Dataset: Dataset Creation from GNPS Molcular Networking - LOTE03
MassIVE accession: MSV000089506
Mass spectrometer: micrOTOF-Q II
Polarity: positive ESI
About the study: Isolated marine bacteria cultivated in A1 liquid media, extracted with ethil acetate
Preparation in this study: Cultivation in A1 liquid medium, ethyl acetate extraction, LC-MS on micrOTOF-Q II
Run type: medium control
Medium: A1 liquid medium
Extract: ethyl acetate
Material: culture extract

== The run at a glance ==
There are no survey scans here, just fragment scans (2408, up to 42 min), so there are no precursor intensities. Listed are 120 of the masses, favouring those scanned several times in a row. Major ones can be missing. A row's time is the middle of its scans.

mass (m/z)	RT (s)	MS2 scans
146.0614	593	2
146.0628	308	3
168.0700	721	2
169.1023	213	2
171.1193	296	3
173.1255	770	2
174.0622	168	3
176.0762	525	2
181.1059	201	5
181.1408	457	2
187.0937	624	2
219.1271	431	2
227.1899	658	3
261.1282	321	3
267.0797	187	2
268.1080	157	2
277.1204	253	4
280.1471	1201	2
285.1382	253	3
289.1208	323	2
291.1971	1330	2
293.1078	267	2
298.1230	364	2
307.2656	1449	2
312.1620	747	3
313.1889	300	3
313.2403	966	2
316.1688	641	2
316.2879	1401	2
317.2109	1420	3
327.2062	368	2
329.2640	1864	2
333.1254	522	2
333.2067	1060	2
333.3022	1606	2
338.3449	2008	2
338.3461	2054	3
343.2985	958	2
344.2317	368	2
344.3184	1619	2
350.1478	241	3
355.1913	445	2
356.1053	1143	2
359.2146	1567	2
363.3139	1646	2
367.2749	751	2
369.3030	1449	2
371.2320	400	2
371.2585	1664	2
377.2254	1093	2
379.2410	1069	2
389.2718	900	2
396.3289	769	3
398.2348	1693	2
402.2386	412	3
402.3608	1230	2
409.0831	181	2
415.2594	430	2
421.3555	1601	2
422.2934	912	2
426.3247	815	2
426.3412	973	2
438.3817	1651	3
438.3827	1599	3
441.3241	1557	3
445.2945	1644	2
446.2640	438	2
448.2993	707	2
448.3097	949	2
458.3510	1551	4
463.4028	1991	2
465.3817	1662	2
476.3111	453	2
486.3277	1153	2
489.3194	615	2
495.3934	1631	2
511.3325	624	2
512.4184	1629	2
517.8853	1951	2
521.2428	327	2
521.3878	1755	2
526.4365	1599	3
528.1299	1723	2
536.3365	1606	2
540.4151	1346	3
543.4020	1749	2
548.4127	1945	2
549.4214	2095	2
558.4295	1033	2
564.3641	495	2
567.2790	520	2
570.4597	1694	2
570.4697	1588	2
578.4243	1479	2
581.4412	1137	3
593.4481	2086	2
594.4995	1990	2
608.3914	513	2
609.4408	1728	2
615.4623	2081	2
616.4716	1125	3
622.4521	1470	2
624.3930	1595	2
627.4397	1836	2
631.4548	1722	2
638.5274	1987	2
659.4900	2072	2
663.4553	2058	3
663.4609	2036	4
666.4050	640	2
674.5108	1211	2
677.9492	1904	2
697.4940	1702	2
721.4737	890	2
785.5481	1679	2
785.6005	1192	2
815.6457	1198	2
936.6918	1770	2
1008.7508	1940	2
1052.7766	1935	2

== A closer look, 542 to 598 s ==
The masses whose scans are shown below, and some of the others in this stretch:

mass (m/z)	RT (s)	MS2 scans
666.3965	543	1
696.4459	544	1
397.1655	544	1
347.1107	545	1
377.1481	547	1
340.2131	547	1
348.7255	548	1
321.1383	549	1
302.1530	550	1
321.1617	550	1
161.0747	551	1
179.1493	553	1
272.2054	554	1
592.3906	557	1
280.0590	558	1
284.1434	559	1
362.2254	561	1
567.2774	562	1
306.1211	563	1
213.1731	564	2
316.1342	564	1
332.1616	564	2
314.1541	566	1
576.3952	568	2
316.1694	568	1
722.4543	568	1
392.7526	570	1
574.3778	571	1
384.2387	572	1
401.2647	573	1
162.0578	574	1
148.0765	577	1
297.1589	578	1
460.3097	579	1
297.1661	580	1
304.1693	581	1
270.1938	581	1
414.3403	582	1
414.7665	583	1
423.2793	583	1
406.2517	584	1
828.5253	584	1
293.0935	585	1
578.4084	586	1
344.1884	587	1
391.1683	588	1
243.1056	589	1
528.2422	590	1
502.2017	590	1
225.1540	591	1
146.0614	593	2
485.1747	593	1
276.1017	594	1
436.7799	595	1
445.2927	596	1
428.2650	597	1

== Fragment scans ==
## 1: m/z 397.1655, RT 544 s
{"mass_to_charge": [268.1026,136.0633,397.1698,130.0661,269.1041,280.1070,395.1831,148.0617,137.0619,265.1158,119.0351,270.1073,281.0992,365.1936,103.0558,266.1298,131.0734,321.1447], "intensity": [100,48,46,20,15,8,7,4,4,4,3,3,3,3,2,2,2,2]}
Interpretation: Likely formula C19H20N6O4 ([M+H]+, ion C19H21N6O4+).
Candidates for C19H20N6O4 [M+H]+, with the chance of each: OCC1OC(n2cnc3c(NCc4c[nH]c5ccccc45)ncnc32)C(O)C1O (in silico): 0.17; not listed: 0.83
Annotated peaks: 130.0661 C9H8N+; 136.0633 C7H8N2O+•; 268.1026 C10H14N5O4+ (C9H7N lost)

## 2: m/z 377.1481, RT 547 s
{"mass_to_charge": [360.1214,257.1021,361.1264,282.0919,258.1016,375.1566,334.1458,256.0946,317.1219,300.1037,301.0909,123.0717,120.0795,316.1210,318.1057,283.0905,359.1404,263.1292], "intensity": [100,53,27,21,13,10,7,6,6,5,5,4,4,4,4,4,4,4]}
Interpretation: Unknown.

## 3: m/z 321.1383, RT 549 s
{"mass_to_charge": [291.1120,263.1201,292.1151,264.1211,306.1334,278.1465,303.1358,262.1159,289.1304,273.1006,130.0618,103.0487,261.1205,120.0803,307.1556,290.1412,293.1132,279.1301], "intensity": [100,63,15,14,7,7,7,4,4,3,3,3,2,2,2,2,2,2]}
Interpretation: Tentative formulas, best first: C18H17N4O2+, score 0.08.

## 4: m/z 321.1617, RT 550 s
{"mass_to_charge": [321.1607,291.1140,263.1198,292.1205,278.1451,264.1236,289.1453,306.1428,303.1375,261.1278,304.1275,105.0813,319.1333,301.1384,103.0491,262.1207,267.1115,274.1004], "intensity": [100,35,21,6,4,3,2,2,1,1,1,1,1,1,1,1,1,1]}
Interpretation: Likely formula C20H20N2O2 ([M+H]+, ion C20H21N2O2+).
Annotated peaks: 263.1198 C17H15N2O+ (C3H6O lost); 291.1140 C18H15N2O2+ (C2H6 lost); 292.1205 C18H16N2O2+•; 321.1607 C20H21N2O2+ precursor

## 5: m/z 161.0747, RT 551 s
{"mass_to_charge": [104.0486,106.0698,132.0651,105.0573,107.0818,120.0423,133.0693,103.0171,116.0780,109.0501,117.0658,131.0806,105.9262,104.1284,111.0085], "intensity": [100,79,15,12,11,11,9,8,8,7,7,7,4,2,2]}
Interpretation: Unknown.

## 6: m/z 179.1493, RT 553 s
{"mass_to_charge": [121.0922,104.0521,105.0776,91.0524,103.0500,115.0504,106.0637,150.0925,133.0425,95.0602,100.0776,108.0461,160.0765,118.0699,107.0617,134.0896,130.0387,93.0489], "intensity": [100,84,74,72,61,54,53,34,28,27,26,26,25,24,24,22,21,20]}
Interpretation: Neutral losses: C2H7N to 134.0896.

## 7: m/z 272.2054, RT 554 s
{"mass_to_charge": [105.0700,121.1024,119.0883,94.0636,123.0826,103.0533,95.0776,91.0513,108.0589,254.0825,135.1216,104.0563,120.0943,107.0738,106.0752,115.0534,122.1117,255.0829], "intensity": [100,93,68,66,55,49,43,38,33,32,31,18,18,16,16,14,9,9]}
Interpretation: Unknown.

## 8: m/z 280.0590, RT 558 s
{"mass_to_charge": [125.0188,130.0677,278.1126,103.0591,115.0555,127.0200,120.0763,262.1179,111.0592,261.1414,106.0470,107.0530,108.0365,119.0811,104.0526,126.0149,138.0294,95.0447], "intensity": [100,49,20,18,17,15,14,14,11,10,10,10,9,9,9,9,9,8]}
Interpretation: Ion formula probably C14H15ClNOS+.
Candidates for C14H14ClNOS [M+H]+, with the chance of each: 2-Oxoticlopidine, O=C1C=C2CN(Cc3ccccc3Cl)CCC2S1: 0.38; not listed: 0.62
Annotated peaks: 104.0526 C4H10NS+ (C10H5ClO lost); 107.0530 C4H11OS+ (C10H4ClN lost); 115.0555 C9H7+ (C5H8ClNOS lost); 125.0188 C4H10ClS+ (C10H5NO lost); 126.0149 C3H9ClNS+ (C11H6O lost); 130.0677 C6H12NS+ (C8H3ClO lost)

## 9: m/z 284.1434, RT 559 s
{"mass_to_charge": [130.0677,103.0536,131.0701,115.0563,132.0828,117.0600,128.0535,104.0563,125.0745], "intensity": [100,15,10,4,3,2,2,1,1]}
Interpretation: Tentative formulas, best first: C13H22N3O2S+, score 0.09.

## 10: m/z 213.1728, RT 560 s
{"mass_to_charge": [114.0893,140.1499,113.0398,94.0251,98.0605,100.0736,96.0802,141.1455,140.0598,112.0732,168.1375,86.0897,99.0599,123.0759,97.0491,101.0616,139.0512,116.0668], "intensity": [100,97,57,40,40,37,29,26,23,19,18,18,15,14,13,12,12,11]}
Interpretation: Not annotated.

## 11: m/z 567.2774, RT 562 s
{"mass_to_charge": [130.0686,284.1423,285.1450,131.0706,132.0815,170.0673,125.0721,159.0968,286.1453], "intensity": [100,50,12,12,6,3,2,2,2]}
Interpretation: The ion is C32H35N6O4+. Some main peaks are unassigned, so the spectrum may be mixed.

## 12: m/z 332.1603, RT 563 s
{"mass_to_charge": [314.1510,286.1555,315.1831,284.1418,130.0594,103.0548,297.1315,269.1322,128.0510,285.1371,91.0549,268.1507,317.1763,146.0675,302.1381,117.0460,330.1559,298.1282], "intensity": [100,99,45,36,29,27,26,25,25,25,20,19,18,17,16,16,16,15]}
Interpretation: Low-mass fragments fit 103.0548 C8H7+, 91.0549 C7H7+.

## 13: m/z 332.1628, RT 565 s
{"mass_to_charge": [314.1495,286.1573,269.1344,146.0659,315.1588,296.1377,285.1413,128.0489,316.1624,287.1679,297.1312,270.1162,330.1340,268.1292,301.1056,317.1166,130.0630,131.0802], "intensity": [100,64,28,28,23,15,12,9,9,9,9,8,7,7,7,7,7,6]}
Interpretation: Likely formula C17H21N3O4 ([M+H]+, ion C17H22N3O4+).
Annotated peaks: 128.0489 C9H6N+; 268.1292 C12H18N3O4+ (C5H4 lost); 286.1573 C16H20N3O2+ (CH2O2 lost); 296.1377 C17H18N3O2+ (2 H2O lost); 314.1495 C17H20N3O3+ (H2O lost); 315.1588 C17H21N3O3+•

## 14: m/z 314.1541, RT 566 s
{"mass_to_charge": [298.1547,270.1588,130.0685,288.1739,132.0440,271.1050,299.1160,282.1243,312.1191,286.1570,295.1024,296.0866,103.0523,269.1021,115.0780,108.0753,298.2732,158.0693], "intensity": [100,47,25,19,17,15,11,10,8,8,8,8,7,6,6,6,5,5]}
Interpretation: Ion formula probably C17H20N3O3+. Another ion of the same compound would help confirm this.

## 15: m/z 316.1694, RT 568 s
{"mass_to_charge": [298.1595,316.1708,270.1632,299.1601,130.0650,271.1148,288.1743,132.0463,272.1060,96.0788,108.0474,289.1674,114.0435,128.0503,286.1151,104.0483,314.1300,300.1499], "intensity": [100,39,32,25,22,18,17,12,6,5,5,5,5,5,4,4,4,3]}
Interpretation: Neutral losses: CH2O2 to 270.1632. Low-mass fragments fit 130.0650 C9H8N+.

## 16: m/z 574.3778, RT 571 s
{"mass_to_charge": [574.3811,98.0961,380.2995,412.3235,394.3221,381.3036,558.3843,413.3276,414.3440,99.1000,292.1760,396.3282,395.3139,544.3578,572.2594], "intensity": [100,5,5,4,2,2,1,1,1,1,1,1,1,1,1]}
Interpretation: Neutral losses: C6H10O5 to 412.3235. Low-mass fragments fit 98.0961 C6H12N+.

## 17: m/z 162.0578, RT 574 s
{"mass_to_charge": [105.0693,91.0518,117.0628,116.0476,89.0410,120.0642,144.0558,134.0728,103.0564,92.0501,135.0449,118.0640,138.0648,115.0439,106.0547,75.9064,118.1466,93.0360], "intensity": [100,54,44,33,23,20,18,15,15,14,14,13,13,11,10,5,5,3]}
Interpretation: Neutral losses: HCN to 135.0449.

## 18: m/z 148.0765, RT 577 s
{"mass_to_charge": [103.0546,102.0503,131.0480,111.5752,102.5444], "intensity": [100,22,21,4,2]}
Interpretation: The ion is C9H10NO+.
Annotated peaks: 103.0546 C8H7+ (CH3NO lost)

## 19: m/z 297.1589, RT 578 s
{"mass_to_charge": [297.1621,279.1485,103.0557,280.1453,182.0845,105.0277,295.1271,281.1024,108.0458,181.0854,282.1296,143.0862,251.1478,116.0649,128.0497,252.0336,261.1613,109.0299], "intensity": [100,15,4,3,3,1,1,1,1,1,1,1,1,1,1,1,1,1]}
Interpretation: Low-mass fragments fit 143.0862 C11H11+, 128.0497 C9H6N+.

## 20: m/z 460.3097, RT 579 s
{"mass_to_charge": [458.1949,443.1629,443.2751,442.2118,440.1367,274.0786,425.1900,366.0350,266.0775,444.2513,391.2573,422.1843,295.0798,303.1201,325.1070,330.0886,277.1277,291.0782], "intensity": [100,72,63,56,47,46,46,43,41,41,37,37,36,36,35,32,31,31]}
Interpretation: Ion formula probably C27H42NO5+. Some main peaks are unassigned, so the spectrum may be mixed.

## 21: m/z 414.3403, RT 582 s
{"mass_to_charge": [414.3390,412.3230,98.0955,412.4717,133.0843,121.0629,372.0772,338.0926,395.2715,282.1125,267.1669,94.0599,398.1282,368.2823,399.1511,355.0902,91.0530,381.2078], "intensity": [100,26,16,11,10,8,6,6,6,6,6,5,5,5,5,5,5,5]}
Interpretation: Ion formula probably C27H44NO2+.

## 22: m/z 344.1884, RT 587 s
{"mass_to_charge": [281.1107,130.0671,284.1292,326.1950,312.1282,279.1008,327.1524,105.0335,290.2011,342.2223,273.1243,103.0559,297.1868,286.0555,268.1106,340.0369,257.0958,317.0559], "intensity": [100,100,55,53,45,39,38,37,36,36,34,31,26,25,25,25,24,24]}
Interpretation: Ion formula probably C20H26NO4+.

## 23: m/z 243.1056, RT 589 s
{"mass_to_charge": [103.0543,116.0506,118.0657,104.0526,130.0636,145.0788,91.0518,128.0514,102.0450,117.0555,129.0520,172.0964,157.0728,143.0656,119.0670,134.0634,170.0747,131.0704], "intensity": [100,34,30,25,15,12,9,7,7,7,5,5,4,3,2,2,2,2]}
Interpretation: Unassigned.

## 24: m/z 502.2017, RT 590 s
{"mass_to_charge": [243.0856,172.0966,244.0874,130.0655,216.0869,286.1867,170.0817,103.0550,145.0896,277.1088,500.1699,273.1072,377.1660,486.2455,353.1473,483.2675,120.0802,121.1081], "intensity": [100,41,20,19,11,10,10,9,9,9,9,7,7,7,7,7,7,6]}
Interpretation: Low-mass fragments fit 130.0655 C9H8N+, 103.0550 C8H7+.

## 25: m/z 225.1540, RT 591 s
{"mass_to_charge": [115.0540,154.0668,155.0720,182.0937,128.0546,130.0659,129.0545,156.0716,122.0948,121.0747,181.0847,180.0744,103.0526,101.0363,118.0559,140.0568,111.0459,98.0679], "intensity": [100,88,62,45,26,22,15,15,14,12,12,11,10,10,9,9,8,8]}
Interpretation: No annotation.

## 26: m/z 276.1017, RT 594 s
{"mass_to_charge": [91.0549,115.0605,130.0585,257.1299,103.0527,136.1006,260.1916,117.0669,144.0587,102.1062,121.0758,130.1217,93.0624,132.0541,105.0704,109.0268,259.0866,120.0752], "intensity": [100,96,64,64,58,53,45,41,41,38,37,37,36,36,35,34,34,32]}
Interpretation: Neutral losses: C5H8O4 to 144.0587. Low-mass fragments fit 121.0758 C7H9N2+, 105.0704 C8H9+, 91.0549 C7H7+.

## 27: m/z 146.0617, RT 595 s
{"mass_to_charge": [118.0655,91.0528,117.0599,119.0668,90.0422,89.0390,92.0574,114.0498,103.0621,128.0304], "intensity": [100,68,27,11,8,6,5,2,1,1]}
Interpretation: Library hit: Indole-3-carboxaldehyde; C9H7NO; [M+H]+; c12ccccc1[nH]cc2C=O. The spectrum does not separate it from Indole-4-carboxaldehyde (O=Cc1cccc2[nH]ccc12).
Annotated peaks: 118.0655 C8H8N+ (CO lost)

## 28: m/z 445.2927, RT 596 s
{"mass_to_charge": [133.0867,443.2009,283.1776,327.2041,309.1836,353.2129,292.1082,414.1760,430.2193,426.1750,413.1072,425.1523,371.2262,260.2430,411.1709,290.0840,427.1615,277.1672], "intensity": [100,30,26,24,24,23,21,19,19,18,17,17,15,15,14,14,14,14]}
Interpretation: Low-mass fragments fit 133.0867 C6H13O3+.

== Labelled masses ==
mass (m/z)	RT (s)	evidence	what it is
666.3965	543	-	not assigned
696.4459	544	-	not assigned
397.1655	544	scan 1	probably C19H20N6O4 [M+H]+
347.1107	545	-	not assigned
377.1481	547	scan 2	not assigned
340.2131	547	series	probably a PEG-type polymer or detergent, in a series 44.026 Da apart in neutral mass
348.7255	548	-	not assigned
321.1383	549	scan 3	not assigned
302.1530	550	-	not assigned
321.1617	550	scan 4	probably C20H20N2O2 [M+H]+
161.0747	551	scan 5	not assigned
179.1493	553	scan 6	not assigned
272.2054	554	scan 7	not assigned
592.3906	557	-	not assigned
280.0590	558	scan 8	tentatively C14H15ClNOS+
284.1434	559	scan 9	not assigned
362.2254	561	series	probably a PEG-type polymer or detergent, in a series 44.026 Da apart in neutral mass
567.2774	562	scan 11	probably C32H35N6O4+ (the spectrum may be mixed)
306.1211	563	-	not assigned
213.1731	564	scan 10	not assigned
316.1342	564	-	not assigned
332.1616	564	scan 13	probably C17H21N3O4 [M+H]+
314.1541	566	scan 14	tentatively C17H20N3O3+
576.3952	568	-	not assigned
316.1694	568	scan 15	not assigned
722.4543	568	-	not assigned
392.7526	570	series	probably a PEG-type polymer or detergent, in a series 44.026 Da apart in neutral mass
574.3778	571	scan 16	not assigned
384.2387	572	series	probably a PEG-type polymer or detergent, in a series 44.026 Da apart in neutral mass
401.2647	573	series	probably a PEG-type polymer or detergent, in a series 44.026 Da apart in neutral mass
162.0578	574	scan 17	not assigned
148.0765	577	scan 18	C9H10NO+
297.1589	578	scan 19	not assigned
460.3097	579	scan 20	tentatively C27H42NO5+ (the spectrum may be mixed)
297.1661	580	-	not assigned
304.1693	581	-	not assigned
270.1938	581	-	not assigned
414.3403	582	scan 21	tentatively C27H44NO2+
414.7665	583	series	probably a PEG-type polymer or detergent, in a series 44.026 Da apart in neutral mass
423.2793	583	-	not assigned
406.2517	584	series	probably a PEG-type polymer or detergent, in a series 44.026 Da apart in neutral mass
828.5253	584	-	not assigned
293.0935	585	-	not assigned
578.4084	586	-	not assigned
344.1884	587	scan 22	tentatively C20H26NO4+
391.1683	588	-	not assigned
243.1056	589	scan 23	not assigned
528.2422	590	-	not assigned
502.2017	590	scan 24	not assigned
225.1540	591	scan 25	not assigned
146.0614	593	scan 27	putatively Indole-3-carboxaldehyde or an isomer, C9H7NO [M+H]+
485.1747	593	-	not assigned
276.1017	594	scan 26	not assigned
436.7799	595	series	probably a PEG-type polymer or detergent, in a series 44.026 Da apart in neutral mass
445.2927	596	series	probably a PEG-type polymer or detergent, in a series 44.026 Da apart in neutral mass
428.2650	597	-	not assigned